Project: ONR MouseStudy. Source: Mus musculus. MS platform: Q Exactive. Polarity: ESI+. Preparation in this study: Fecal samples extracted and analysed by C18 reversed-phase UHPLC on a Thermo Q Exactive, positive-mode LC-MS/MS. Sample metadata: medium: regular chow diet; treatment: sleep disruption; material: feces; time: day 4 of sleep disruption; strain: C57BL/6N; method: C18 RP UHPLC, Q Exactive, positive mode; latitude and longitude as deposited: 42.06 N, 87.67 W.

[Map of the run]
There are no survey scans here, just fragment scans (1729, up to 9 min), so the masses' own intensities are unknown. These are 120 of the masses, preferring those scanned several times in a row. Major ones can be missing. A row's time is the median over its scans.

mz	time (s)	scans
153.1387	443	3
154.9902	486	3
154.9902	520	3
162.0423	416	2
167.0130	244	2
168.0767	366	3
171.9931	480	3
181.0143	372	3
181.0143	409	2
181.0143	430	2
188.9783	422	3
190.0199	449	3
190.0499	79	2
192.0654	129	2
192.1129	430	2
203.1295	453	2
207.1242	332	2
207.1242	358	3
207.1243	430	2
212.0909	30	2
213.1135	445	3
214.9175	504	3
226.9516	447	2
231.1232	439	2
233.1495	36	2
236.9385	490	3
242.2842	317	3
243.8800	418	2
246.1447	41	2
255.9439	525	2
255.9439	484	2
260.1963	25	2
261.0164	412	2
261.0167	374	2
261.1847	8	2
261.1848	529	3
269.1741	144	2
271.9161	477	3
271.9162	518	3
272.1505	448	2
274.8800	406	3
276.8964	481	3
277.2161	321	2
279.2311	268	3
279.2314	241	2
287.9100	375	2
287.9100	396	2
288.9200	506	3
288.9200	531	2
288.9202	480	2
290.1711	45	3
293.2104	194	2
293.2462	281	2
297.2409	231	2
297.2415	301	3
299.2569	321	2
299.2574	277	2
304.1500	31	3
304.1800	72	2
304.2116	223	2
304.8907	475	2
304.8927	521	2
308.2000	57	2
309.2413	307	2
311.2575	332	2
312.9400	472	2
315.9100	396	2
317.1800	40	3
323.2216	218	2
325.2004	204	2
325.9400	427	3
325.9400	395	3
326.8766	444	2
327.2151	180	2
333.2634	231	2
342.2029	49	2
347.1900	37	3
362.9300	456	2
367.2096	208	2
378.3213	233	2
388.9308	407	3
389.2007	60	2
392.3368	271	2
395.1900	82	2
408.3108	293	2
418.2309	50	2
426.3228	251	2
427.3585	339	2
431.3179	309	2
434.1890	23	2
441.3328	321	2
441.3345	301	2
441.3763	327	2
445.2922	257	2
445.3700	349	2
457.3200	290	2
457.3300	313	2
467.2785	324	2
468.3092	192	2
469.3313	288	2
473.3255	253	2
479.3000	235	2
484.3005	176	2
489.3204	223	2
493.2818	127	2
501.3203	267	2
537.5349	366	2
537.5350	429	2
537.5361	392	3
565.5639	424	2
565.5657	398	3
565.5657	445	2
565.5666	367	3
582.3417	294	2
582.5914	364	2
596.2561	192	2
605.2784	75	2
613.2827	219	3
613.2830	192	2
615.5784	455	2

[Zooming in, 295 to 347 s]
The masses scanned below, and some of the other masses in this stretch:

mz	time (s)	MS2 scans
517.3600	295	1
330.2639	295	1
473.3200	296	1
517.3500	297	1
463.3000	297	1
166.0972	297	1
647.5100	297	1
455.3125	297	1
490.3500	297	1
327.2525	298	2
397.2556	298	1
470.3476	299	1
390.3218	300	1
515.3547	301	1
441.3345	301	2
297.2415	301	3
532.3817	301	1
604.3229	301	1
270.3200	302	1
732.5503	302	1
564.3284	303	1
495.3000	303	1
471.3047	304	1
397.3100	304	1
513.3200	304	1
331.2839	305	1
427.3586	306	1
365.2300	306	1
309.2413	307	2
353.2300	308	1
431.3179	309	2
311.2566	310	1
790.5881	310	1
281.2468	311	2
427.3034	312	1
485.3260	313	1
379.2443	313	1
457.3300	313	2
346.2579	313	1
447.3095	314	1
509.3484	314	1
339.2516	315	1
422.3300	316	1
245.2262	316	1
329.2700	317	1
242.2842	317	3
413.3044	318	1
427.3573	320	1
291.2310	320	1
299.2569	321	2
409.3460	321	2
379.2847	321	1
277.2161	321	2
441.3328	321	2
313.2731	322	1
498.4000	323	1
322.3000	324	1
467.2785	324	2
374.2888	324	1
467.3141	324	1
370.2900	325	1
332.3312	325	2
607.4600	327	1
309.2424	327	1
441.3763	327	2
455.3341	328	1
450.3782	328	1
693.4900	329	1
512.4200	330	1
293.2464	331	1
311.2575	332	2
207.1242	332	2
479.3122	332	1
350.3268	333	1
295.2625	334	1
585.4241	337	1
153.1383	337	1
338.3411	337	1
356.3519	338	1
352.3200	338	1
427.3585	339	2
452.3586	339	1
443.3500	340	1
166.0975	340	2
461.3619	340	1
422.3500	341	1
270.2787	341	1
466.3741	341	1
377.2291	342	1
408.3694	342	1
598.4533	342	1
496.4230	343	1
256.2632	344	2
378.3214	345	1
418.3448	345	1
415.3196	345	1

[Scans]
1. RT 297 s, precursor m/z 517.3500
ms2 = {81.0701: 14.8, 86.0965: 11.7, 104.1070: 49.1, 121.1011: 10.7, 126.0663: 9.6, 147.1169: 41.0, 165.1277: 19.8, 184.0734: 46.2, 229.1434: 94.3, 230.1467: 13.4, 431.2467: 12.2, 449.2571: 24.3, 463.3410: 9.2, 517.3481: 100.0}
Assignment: Small ions: 147.1169 C11H15+, 121.1011 C9H13+, 104.1070 C5H14NO+, 86.0965 C5H12N+, 81.0701 C6H9+. Commonly read as 104.1070 (choline), though other structures fit.

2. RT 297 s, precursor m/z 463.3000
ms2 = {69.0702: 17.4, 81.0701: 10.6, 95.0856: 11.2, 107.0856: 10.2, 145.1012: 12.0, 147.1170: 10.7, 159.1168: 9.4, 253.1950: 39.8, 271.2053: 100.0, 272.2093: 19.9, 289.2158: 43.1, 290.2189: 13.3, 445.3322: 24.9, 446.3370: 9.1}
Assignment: Small ions: 159.1168 C12H15+, 147.1170 C11H15+, 145.1012 C11H13+, 107.0856 C8H11+, 95.0856 C7H11+, 81.0701 C6H9+, 69.0702 C5H9+.

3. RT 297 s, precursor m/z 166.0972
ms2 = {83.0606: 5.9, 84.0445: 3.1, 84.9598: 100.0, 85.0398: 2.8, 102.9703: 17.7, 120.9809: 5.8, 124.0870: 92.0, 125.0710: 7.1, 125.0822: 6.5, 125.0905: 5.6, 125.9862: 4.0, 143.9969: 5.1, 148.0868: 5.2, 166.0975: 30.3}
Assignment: Tentative composition C8H12N3O+.

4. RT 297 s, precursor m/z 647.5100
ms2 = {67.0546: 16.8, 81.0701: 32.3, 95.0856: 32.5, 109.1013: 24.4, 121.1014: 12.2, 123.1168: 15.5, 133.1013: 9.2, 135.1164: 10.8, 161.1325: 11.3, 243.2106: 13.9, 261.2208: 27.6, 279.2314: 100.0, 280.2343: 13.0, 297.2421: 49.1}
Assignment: Candidate ion formulas, none certain: C36H71O9+, score 0.53. If right, neutral C36H70O9, [M+H]+. Assuming C36H71O9+: peaks explained: 297.2421 C18H33O3+, 279.2314 C18H31O2+, 261.2208 C18H29O+, 243.2106 C18H27+, 161.1325 C12H17+, 135.1164 C10H15+, 133.1013 C10H13+, 123.1168 C9H15+, 121.1014 C9H13+, 109.1013 C8H13+, 95.0856 C7H11+, 81.0701 C6H9+, 67.0546 C5H7+.

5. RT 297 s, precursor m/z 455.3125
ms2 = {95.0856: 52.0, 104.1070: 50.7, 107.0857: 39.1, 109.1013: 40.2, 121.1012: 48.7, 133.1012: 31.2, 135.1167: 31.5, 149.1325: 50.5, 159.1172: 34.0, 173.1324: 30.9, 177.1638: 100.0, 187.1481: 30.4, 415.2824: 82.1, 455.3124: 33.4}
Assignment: Tentative composition C29H43O4+. Estimated probability 0.72.
Peak assignments:
- 95.0856 = C7H11+
- 107.0857 = C8H11+
- 109.1013 = C8H13+
- 121.1012 = C9H13+
- 133.1012 = C10H13+
- 135.1167 = C10H15+
- 149.1325 = C11H17+
- 159.1172 = C12H15+
- 173.1324 = C13H17+
- 177.1638 = C13H21+
- 187.1481 = C14H19+
- 415.2824 = C26H39O4+
- 455.3124 = C29H43O4+ (precursor)

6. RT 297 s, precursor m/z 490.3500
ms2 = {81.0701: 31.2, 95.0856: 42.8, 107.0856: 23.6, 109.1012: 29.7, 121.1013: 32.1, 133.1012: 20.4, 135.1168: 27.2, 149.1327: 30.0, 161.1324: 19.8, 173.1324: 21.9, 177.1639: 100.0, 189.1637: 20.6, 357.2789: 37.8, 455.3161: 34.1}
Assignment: C29H48NO5+; most likely C29H44O5 as [M+NH4]+. No structure assigned. Estimated probability 0.89.
Peak assignments:
- 81.0701 = C6H9+
- 95.0856 = C7H11+
- 107.0856 = C8H11+
- 109.1012 = C8H13+
- 121.1013 = C9H13+
- 133.1012 = C10H13+
- 135.1168 = C10H15+
- 149.1327 = C11H17+
- 161.1324 = C12H17+
- 173.1324 = C13H17+
- 177.1639 = C13H21+
- 189.1637 = C14H21+
- 357.2789 = C24H37O2+
- 455.3161 = C29H43O4+

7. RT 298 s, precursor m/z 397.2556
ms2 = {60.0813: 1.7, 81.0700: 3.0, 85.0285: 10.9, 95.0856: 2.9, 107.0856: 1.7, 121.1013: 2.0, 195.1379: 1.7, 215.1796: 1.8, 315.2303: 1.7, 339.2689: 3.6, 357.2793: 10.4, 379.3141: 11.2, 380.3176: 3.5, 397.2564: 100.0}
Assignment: Small ions: 121.1013 C9H13+, 107.0856 C8H11+, 95.0856 C7H11+, 85.0285 C4H5O2+, 81.0700 C6H9+, 60.0813 C3H10N+. Commonly read as 85.0285 (the acylcarnitine marker), though other structures fit.

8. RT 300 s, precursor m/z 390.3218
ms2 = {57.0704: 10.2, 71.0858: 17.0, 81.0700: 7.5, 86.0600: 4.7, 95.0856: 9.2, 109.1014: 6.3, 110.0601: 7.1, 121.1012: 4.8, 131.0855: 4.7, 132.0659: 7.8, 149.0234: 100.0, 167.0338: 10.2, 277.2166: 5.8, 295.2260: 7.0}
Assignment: Tentative composition C21H44NO5+.

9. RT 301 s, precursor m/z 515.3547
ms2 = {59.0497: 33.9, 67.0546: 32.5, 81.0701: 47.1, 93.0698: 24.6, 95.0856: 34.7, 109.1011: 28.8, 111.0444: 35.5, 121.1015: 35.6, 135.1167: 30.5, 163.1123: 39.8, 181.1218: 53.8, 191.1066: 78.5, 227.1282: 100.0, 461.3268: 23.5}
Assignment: Small ions: 135.1167 C10H15+, 121.1015 C9H13+, 109.1011 C8H13+, 95.0856 C7H11+, 93.0698 C7H9+, 81.0701 C6H9+, 67.0546 C5H7+, 59.0497 C3H7O+. Candidate ion formulas, none certain: C28H51O8+, score 0.23.

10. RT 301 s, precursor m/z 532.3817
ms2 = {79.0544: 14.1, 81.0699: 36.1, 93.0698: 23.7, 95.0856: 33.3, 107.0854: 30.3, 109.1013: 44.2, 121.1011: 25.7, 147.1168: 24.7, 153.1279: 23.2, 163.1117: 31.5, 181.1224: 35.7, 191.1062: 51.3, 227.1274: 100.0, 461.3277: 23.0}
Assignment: C28H54NO8+; most likely C28H50O8 as [M+NH4]+. No structure assigned. This scan alone may not settle the call. Estimated probability 0.75.
Peak assignments:
- 79.0544 = C6H7+
- 81.0699 = C6H9+
- 93.0698 = C7H9+
- 95.0856 = C7H11+
- 107.0854 = C8H11+
- 109.1013 = C8H13+
- 121.1011 = C9H13+
- 147.1168 = C11H15+
- 153.1279 = C10H17O+
- 163.1117 = C11H15O+
- 181.1224 = C11H17O2+
- 191.1062 = C12H15O2+
- 227.1274 = C12H19O4+
- 461.3277 = C28H45O5+

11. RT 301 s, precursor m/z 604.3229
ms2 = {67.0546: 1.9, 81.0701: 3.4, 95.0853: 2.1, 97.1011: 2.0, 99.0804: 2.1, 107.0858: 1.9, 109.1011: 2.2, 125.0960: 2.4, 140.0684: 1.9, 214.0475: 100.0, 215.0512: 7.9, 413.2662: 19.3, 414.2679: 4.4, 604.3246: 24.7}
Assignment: C34H47NNaO7+; most likely C34H47NO7 as [M+Na]+. No structure assigned. Estimated probability 0.81.
Peak assignments:
- 214.0475 = C10H9NNaO3+
- 604.3246 = C34H47NNaO7+ (precursor)
Possible structures for C34H47NO7 [M+Na]+ (probability):
- CC(CCC(=O)O)C1CCC2C3C(O)CC4CC(OC(=O)CC5C(=O)Nc6ccccc65)CCC4(C)C3CC(O)C12C (in silico) 0.20
- not listed 0.80

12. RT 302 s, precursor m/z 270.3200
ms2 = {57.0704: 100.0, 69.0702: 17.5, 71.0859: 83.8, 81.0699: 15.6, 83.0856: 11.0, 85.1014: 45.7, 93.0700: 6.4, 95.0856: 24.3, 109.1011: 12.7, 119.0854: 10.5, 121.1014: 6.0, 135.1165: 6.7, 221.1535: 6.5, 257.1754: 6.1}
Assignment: Small ions: 69.0702 C5H9+, 57.0704 C4H9+.

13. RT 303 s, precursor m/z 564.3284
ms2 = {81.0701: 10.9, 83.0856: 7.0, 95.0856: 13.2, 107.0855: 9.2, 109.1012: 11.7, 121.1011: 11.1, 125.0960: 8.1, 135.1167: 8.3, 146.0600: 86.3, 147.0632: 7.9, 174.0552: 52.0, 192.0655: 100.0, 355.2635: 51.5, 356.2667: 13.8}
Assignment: Tentative composition C34H46NO6+. Estimated probability 0.56.
Peak assignments:
- 81.0701 = C6H9+
- 83.0856 = C6H11+
- 95.0856 = C7H11+
- 107.0855 = C8H11+
- 109.1012 = C8H13+
- 121.1011 = C9H13+
- 125.0960 = C8H13O+
- 135.1167 = C10H15+
- 146.0600 = C9H8NO+
- 174.0552 = C10H8NO2+
- 192.0655 = C10H10NO3+
- 355.2635 = C24H35O2+

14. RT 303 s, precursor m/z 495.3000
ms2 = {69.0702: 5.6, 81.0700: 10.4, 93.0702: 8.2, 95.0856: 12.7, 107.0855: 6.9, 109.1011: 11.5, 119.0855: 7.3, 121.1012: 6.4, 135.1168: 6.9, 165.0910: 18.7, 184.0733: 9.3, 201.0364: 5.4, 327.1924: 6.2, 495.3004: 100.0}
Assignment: Small ions: 135.1168 C10H15+, 121.1012 C9H13+, 119.0855 C9H11+, 109.1011 C8H13+, 107.0855 C8H11+, 95.0856 C7H11+, 93.0702 C7H9+, 81.0700 C6H9+, 69.0702 C5H9+.

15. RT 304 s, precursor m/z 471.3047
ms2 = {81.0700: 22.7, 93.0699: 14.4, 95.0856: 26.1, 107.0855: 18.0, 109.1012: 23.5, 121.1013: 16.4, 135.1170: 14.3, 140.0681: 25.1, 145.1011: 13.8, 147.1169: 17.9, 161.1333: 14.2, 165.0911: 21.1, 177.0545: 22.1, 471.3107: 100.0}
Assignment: Small ions: 161.1333 C12H17+, 147.1169 C11H15+, 145.1011 C11H13+, 135.1170 C10H15+, 121.1013 C9H13+, 109.1012 C8H13+, 107.0855 C8H11+, 95.0856 C7H11+, 93.0699 C7H9+, 81.0700 C6H9+.

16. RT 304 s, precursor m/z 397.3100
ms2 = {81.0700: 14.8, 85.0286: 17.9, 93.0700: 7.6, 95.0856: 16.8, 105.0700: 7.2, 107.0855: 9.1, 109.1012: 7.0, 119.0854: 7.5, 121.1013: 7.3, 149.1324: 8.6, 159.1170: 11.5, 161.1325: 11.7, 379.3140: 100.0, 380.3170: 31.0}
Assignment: Composition C27H41O2+; not identified further. Some main peaks are unassigned, so the spectrum may be mixed.

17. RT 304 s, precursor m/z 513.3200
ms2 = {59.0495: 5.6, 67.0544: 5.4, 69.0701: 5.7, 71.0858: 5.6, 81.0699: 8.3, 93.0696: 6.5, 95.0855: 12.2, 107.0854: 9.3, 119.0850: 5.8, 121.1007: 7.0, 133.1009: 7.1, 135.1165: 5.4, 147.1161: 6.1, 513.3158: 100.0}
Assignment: Small ions: 135.1165 C10H15+, 133.1009 C10H13+, 107.0854 C8H11+, 95.0855 C7H11+, 93.0696 C7H9+, 81.0699 C6H9+, 71.0858 C5H11+, 69.0701 C5H9+, 67.0544 C5H7+, 59.0495 C3H7O+. Candidate ion formulas, none certain: C31H45O6+, score 0.43.

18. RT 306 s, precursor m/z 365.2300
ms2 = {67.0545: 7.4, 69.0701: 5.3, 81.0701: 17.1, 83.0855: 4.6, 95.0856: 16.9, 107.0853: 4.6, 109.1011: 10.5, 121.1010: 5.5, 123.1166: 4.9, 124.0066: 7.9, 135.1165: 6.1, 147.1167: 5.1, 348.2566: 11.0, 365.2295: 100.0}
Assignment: Tentative composition C19H34NaO5+. Another ion of the same compound would help confirm this. Estimated probability 0.88.
Peak assignments:
- 67.0545 = C5H7+
- 69.0701 = C5H9+
- 81.0701 = C6H9+
- 83.0855 = C6H11+
- 95.0856 = C7H11+
- 107.0853 = C8H11+
- 109.1011 = C8H13+
- 121.1010 = C9H13+
- 123.1166 = C9H15+
- 135.1165 = C10H15+
- 147.1167 = C11H15+
- 365.2295 = C19H34NaO5+ (precursor)

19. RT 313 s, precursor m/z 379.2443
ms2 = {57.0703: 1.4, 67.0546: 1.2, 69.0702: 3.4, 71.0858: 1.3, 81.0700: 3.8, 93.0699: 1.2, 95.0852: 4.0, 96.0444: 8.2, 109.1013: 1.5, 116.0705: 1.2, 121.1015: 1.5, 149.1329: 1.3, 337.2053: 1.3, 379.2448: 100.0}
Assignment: Small ions: 149.1329 C11H17+, 121.1015 C9H13+, 116.0705 C5H10NO2+, 109.1013 C8H13+, 95.0852 C7H11+, 93.0699 C7H9+, 81.0700 C6H9+, 71.0858 C5H11+, 69.0702 C5H9+, 67.0546 C5H7+, 57.0703 C4H9+. Candidate ion formulas, none certain: C17H35N2O7+, score 0.24.

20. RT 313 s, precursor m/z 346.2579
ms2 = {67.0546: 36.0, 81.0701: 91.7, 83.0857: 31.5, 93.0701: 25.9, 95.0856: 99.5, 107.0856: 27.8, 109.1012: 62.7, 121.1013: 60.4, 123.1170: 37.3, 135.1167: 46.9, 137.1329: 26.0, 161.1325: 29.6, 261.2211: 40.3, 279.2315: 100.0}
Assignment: Composition C18H36NO5+; not identified further. Estimated probability 0.99.
Peak assignments:
- 67.0546 = C5H7+
- 81.0701 = C6H9+
- 83.0857 = C6H11+
- 93.0701 = C7H9+
- 95.0856 = C7H11+
- 107.0856 = C8H11+
- 109.1012 = C8H13+
- 121.1013 = C9H13+
- 123.1170 = C9H15+
- 135.1167 = C10H15+
- 137.1329 = C10H17+
- 161.1325 = C12H17+

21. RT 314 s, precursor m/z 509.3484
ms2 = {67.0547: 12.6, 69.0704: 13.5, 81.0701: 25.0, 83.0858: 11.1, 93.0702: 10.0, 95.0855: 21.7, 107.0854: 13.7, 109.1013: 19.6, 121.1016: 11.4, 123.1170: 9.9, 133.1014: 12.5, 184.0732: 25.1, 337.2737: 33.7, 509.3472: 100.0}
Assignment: Small ions: 133.1014 C10H13+, 123.1170 C9H15+, 121.1016 C9H13+, 109.1013 C8H13+, 107.0854 C8H11+, 95.0855 C7H11+, 93.0702 C7H9+, 83.0858 C6H11+, 81.0701 C6H9+, 69.0704 C5H9+, 67.0547 C5H7+.

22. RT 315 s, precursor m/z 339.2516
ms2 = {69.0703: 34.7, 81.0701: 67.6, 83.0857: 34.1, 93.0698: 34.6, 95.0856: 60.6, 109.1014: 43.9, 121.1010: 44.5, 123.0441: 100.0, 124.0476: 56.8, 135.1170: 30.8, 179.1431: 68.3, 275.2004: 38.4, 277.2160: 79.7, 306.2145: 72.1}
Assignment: Tentative composition C18H36NaO4+. This scan alone may not settle the call. Estimated probability 0.82.
Peak assignments:
- 69.0703 = C5H9+
- 81.0701 = C6H9+
- 83.0857 = C6H11+
- 93.0698 = C7H9+
- 95.0856 = C7H11+
- 109.1014 = C8H13+
- 121.1010 = C9H13+
- 135.1170 = C10H15+
- 179.1431 = C12H19O+

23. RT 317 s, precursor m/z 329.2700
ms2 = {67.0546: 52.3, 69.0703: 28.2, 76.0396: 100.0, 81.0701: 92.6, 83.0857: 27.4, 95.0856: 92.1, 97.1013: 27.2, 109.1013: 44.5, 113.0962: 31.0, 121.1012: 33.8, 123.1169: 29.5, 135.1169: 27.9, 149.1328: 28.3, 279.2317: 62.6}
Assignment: Composition C19H37O4+; not identified further. Estimated probability 1.00. Likely class: Fatty Acyls.
Peak assignments:
- 67.0546 = C5H7+
- 69.0703 = C5H9+
- 81.0701 = C6H9+
- 83.0857 = C6H11+
- 95.0856 = C7H11+
- 97.1013 = C7H13+
- 109.1013 = C8H13+
- 113.0962 = C7H13O+
- 121.1012 = C9H13+
- 123.1169 = C9H15+
- 135.1169 = C10H15+
- 149.1328 = C11H17+
- 279.2317 = C18H31O2+

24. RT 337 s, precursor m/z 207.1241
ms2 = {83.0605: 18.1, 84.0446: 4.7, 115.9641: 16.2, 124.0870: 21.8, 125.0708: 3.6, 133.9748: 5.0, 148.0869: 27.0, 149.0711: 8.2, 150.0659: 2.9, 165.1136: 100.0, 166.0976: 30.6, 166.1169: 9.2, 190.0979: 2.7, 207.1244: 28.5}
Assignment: Composition C10H15N4O+; not identified further. Estimated probability 1.00.
Peak assignments:
- 83.0605 = C4H7N2+
- 84.0446 = C4H6NO+
- 124.0870 = C6H10N3+
- 148.0869 = C8H10N3+
- 149.0711 = C8H9N2O+
- 165.1136 = C8H13N4+
- 166.0976 = C8H12N3O+
- 207.1244 = C10H15N4O+ (precursor)

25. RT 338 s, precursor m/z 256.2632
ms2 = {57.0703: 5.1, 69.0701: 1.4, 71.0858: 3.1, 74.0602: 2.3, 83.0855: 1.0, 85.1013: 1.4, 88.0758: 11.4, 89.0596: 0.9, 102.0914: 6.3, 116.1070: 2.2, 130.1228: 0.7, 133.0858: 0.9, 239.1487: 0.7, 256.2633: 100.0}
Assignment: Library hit: Palmitamide; C16H33NO; [M+H]+; CCCCCCCCCCCCCCCC(N)=O. Lipid shorthand: FA 16:0 amide. Chain isomers are possible.
Peak assignments:
- 57.0703 = C4H9+
- 69.0701 = C5H9+
- 71.0858 = C5H11+
- 74.0602 = C3H8NO+
- 83.0855 = C6H11+
- 85.1013 = C6H13+
- 88.0758 = C4H10NO+
- 102.0914 = C5H12NO+
- 116.1070 = C6H14NO+
- 130.1228 = C7H16NO+
- 256.2633 = C16H34NO+ (precursor)

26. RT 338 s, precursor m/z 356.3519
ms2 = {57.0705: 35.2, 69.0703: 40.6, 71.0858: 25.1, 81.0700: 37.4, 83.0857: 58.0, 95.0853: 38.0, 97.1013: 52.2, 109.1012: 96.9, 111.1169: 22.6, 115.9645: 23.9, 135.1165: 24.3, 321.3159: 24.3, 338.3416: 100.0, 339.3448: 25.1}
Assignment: C22H46NO2+; most likely C22H45NO2 as [M+H]+. No structure assigned. Estimated probability 0.91.
Peak assignments:
- 57.0705 = C4H9+
- 69.0703 = C5H9+
- 71.0858 = C5H11+
- 81.0700 = C6H9+
- 83.0857 = C6H11+
- 95.0853 = C7H11+
- 97.1013 = C7H13+
- 109.1012 = C8H13+
- 111.1169 = C8H15+
- 135.1165 = C10H15+
- 321.3159 = C22H41O+
- 338.3416 = C22H44NO+

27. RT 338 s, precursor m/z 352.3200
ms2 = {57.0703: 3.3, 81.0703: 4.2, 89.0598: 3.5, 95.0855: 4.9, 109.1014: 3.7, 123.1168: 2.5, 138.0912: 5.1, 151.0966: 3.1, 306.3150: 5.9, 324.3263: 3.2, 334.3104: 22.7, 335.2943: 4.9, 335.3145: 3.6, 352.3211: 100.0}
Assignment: C22H42NO2+; most likely C22H41NO2 as [M+H]+. No structure assigned. Estimated probability 0.82.
Peak assignments:
- 57.0703 = C4H9+
- 81.0703 = C6H9+
- 95.0855 = C7H11+
- 109.1014 = C8H13+
- 123.1168 = C9H15+
- 138.0912 = C8H12NO+
- 306.3150 = C21H40N+
- 324.3263 = C21H42NO+
- 334.3104 = C22H40NO+
- 335.2943 = C22H39O2+
- 352.3211 = C22H42NO2+ (precursor)
Possible structures for C22H41NO2 [M+H]+ (probability):
- CCCCCCCCCCCCCCCC(=O)C1CCCNC(=O)C1 (in silico) 0.14
- N-(2-methylprop-2-enoyl)octadecanamide, C=C(C)C(=O)NC(=O)CCCCCCCCCCCCCCCCC 0.07
- not listed 0.79

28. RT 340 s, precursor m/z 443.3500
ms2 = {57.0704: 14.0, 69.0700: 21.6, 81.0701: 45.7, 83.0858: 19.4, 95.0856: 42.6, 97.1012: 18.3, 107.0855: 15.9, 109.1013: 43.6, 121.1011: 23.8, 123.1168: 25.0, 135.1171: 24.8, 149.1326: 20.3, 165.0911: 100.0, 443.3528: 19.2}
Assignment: Composition C29H47O3+; not identified further. Estimated probability 0.99.
Peak assignments:
- 57.0704 = C4H9+
- 69.0700 = C5H9+
- 81.0701 = C6H9+
- 83.0858 = C6H11+
- 95.0856 = C7H11+
- 97.1012 = C7H13+
- 107.0855 = C8H11+
- 109.1013 = C8H13+
- 121.1011 = C9H13+
- 123.1168 = C9H15+
- 135.1171 = C10H15+
- 149.1326 = C11H17+
- 165.0911 = C10H13O2+
- 443.3528 = C29H47O3+ (precursor)

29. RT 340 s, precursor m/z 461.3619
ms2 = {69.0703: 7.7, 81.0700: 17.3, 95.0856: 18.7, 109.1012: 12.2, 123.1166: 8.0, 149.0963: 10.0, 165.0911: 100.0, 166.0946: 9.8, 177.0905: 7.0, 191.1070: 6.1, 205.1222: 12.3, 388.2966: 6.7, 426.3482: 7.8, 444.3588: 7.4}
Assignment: Tentatively 13'-carboxy-alpha-tocopherol, Cc1c(C)c2c(c(C)c1O)CCC(C)(CCCC(C)CCCC(C)CCCC(C)C(=O)O)O2 or a related isomer (C29H48O4, [M+H]+). Estimated probability 0.53.
Peak assignments:
- 69.0703 = C5H9+
- 81.0700 = C6H9+
- 95.0856 = C7H11+
- 109.1012 = C8H13+
- 123.1166 = C9H15+
- 149.0963 = C10H13O+
- 165.0911 = C10H13O2+
- 177.0905 = C11H13O2+
- 191.1070 = C12H15O2+
- 205.1222 = C13H17O2+

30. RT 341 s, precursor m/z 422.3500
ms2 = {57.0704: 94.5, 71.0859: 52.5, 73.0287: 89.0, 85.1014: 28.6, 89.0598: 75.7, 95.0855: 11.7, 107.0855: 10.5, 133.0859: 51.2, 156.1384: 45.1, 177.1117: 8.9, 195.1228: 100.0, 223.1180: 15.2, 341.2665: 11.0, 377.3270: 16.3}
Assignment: Composition C22H48NO6+; not identified further. Estimated probability 0.96. Likely class: Carboxylic acids and derivatives.
Peak assignments:
- 57.0704 = C4H9+
- 71.0859 = C5H11+
- 73.0287 = C3H5O2+
- 85.1014 = C6H13+
- 95.0855 = C7H11+
- 107.0855 = C8H11+
- 156.1384 = C9H18NO+
- 195.1228 = C8H19O5+
- 223.1180 = C9H19O6+
- 341.2665 = C20H37O4+
- 377.3270 = C21H45O5+

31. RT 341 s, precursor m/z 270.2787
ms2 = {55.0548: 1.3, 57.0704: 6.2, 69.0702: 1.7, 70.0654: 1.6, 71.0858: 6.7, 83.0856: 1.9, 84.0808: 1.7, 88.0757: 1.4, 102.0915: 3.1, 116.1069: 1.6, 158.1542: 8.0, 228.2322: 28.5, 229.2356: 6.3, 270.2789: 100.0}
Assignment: C17H36NO+; most likely C17H35NO as [M+H]+. No structure assigned. Estimated probability 0.98.
Peak assignments:
- 55.0548 = C4H7+
- 57.0704 = C4H9+
- 69.0702 = C5H9+
- 70.0654 = C4H8N+
- 71.0858 = C5H11+
- 83.0856 = C6H11+
- 84.0808 = C5H10N+
- 88.0757 = C4H10NO+
- 102.0915 = C5H12NO+
- 116.1069 = C6H14NO+
- 158.1542 = C9H20NO+
- 228.2322 = C14H30NO+
- 270.2789 = C17H36NO+ (precursor)

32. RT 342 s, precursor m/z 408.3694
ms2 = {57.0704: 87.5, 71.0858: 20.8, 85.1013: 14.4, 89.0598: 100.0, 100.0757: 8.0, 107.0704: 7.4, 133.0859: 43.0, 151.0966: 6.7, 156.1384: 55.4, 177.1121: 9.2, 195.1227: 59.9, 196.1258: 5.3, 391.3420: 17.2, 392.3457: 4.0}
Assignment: Composition C22H50NO5+; not identified further. Estimated probability 0.99.
Peak assignments:
- 57.0704 = C4H9+
- 71.0858 = C5H11+
- 85.1013 = C6H13+
- 107.0704 = C4H11O3+
- 151.0966 = C6H15O4+
- 156.1384 = C9H18NO+
- 195.1227 = C8H19O5+
- 391.3420 = C22H47O5+

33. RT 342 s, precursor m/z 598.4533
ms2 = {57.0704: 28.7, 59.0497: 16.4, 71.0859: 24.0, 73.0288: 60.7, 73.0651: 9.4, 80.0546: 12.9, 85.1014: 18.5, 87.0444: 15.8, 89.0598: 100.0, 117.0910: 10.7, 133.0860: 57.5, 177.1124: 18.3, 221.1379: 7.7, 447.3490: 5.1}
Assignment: C30H64NO10+; most likely C30H60O10 as [M+NH4]+. No structure assigned. Estimated probability 0.96.
Peak assignments:
- 57.0704 = C4H9+
- 59.0497 = C3H7O+
- 71.0859 = C5H11+
- 73.0288 = C3H5O2+
- 73.0651 = C4H9O+
- 85.1014 = C6H13+
- 87.0444 = C4H7O2+
- 89.0598 = C4H9O2+
- 117.0910 = C6H13O2+
- 133.0860 = C6H13O3+
- 177.1124 = C8H17O4+
- 221.1379 = C10H21O5+
Possible structures for C30H60O10 [M+NH4]+ (probability):
- CCCCCCCCCCCCCOCCOCCOCCOCCOCCOCCOCCOCCOC=O (in silico) 0.18
- CCCCCCCCCCCCCOCCOCCOCCOCCOCCOCCOCCOCCC(=O)O 0.04
- not listed 0.78

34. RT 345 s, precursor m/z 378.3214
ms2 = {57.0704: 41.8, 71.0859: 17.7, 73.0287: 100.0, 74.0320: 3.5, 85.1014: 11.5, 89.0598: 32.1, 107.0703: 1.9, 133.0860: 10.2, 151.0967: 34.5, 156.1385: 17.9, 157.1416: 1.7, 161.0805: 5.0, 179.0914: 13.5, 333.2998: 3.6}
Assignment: C20H44NO5+; most likely C20H40O5 as [M+NH4]+. No structure assigned. Estimated probability 0.97.
Peak assignments:
- 57.0704 = C4H9+
- 71.0859 = C5H11+
- 73.0287 = C3H5O2+
- 85.1014 = C6H13+
- 151.0967 = C6H15O4+
- 156.1385 = C9H18NO+
- 161.0805 = C7H13O4+
- 179.0914 = C7H15O5+
Possible structures for C20H40O5 [M+NH4]+ (probability):
- CCCCCCCCCCCCCOCCOCCOCCOC=O (in silico) 0.17
- not listed 0.83

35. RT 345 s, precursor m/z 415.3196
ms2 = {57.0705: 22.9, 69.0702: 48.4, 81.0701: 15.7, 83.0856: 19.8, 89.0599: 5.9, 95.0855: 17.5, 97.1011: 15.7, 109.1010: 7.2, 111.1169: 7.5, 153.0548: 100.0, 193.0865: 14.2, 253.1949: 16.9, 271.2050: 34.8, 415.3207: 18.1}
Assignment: Composition C27H43O3+; not identified further. Estimated probability 0.99.
Peak assignments:
- 57.0705 = C4H9+
- 69.0702 = C5H9+
- 81.0701 = C6H9+
- 83.0856 = C6H11+
- 95.0855 = C7H11+
- 97.1011 = C7H13+
- 109.1010 = C8H13+
- 111.1169 = C8H15+
- 153.0548 = C8H9O3+
- 193.0865 = C11H13O3+
- 253.1949 = C19H25+
- 271.2050 = C19H27O+
- 415.3207 = C27H43O3+ (precursor)

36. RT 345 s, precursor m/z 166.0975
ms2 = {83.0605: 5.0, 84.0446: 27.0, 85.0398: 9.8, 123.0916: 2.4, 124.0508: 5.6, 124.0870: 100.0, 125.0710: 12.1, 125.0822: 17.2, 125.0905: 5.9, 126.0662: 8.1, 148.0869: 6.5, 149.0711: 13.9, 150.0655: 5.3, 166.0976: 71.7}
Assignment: Composition C8H12N3O+; not identified further. Estimated probability 1.00.
Peak assignments:
- 83.0605 = C4H7N2+
- 84.0446 = C4H6NO+
- 85.0398 = C3H5N2O+
- 124.0508 = C5H6N3O+
- 124.0870 = C6H10N3+
- 125.0710 = C6H9N2O+
- 126.0662 = C5H8N3O+
- 148.0869 = C8H10N3+
- 149.0711 = C8H9N2O+
- 150.0655 = C7H8N3O+
- 166.0976 = C8H12N3O+ (precursor)

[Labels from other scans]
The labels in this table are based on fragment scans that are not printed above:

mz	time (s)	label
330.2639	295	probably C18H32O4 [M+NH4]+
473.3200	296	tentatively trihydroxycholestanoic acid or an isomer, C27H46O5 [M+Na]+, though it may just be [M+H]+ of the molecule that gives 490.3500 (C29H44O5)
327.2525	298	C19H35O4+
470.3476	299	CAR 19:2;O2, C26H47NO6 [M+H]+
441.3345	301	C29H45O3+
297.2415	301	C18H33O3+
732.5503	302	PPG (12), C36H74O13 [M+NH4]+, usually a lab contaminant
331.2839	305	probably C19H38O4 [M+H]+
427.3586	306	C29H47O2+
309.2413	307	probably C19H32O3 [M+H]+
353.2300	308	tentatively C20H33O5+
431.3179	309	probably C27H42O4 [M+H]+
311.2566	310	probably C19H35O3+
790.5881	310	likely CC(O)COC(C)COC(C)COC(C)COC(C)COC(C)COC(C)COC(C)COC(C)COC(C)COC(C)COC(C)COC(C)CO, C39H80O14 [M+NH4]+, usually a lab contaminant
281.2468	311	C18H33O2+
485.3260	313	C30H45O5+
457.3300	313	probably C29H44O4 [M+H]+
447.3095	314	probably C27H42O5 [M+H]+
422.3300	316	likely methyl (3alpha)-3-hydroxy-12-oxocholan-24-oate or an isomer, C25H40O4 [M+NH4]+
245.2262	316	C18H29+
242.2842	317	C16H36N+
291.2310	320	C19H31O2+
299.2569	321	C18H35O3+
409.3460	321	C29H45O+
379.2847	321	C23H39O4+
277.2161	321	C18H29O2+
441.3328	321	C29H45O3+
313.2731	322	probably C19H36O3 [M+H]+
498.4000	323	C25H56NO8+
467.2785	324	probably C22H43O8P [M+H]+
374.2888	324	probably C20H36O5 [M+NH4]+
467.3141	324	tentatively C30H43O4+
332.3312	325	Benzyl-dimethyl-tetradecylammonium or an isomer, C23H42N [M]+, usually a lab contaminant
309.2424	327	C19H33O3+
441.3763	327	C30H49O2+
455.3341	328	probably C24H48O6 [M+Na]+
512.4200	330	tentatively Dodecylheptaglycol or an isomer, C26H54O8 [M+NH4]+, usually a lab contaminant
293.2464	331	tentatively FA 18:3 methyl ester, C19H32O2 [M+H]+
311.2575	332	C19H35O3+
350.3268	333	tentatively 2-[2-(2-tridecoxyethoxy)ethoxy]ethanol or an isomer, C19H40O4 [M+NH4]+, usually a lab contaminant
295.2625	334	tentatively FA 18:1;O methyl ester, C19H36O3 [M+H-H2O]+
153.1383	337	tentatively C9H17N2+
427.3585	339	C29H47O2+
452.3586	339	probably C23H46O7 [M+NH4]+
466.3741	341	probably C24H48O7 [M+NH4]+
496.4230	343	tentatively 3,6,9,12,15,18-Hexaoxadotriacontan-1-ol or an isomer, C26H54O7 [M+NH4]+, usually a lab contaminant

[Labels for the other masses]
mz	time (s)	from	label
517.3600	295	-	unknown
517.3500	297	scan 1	unknown
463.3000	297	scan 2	unknown
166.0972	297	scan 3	tentatively C8H12N3O+
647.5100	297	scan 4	unknown
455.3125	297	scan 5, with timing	probably [M+H-H2O]+ of the molecule that gives 490.3500 (C29H44O5)
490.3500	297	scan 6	probably C29H44O5 [M+NH4]+
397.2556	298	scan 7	unknown
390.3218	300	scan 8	tentatively C21H44NO5+
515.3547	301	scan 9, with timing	probably [M+H]+ of the molecule that gives 532.3817 (C28H50O8)
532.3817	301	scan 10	probably C28H50O8 [M+NH4]+
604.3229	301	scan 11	probably C34H47NO7 [M+Na]+
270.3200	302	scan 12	unknown
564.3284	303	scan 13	tentatively C34H46NO6+
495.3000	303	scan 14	unknown
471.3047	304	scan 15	unknown
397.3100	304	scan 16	probably C27H41O2+ (the spectrum may be mixed)
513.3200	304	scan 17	unknown
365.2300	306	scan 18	tentatively C19H34NaO5+
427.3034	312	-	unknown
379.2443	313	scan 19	unknown
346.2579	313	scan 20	C18H36NO5+
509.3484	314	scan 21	unknown
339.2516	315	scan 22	tentatively C18H36NaO4+
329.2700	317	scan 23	C19H37O4+
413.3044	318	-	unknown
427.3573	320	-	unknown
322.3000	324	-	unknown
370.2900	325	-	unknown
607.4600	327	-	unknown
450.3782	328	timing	probably [M+NH4]+ of the molecule that gives 455.3341 (C24H48O6)
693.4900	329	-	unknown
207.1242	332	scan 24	C10H15N4O+
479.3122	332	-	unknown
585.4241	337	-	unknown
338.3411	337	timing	probably [M+H-H2O]+ of the molecule that gives 356.3519 (C22H45NO2)
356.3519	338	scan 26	probably C22H45NO2 [M+H]+
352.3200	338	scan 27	probably C22H41NO2 [M+H]+
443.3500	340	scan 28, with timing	probably [M+H-H2O]+ of the molecule that gives 461.3619 (tentatively 13'-carboxy-alpha-tocopherol or an isomer)
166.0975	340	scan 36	C8H12N3O+
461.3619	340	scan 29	tentatively 13'-carboxy-alpha-tocopherol or an isomer, C29H48O4 [M+H]+
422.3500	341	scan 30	C22H48NO6+
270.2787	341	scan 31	probably C17H35NO [M+H]+
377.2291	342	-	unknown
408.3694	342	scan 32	C22H50NO5+, in a PEG-type series, so probably a contaminant
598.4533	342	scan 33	probably C30H60O10 [M+NH4]+
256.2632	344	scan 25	putatively Palmitamide or an isomer, C16H33NO [M+H]+, usually a lab contaminant
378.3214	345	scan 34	probably C20H40O5 [M+NH4]+
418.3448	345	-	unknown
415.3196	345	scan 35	C27H43O3+

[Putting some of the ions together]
- At 297 s, 2 masses probably come from one molecule, C29H44O5: 490.3500 [M+NH4]+ and 455.3125 [M+H-H2O]+.
- At 301 s, 2 masses probably come from one molecule, C28H50O8: 532.3817 [M+NH4]+ and 515.3547 [M+H]+.
- At 328 s, 2 masses probably come from one molecule, C24H48O6: 455.3341 [M+Na]+ and 450.3782 [M+NH4]+.
- At 338 s, 2 masses probably come from one molecule, C22H45NO2: 356.3519 [M+H]+ and 338.3411 [M+H-H2O]+.
- At 340 s, 2 masses probably come from one molecule, tentatively 13'-carboxy-alpha-tocopherol or an isomer (C29H48O4): 461.3619 [M+H]+ and 443.3500 [M+H-H2O]+.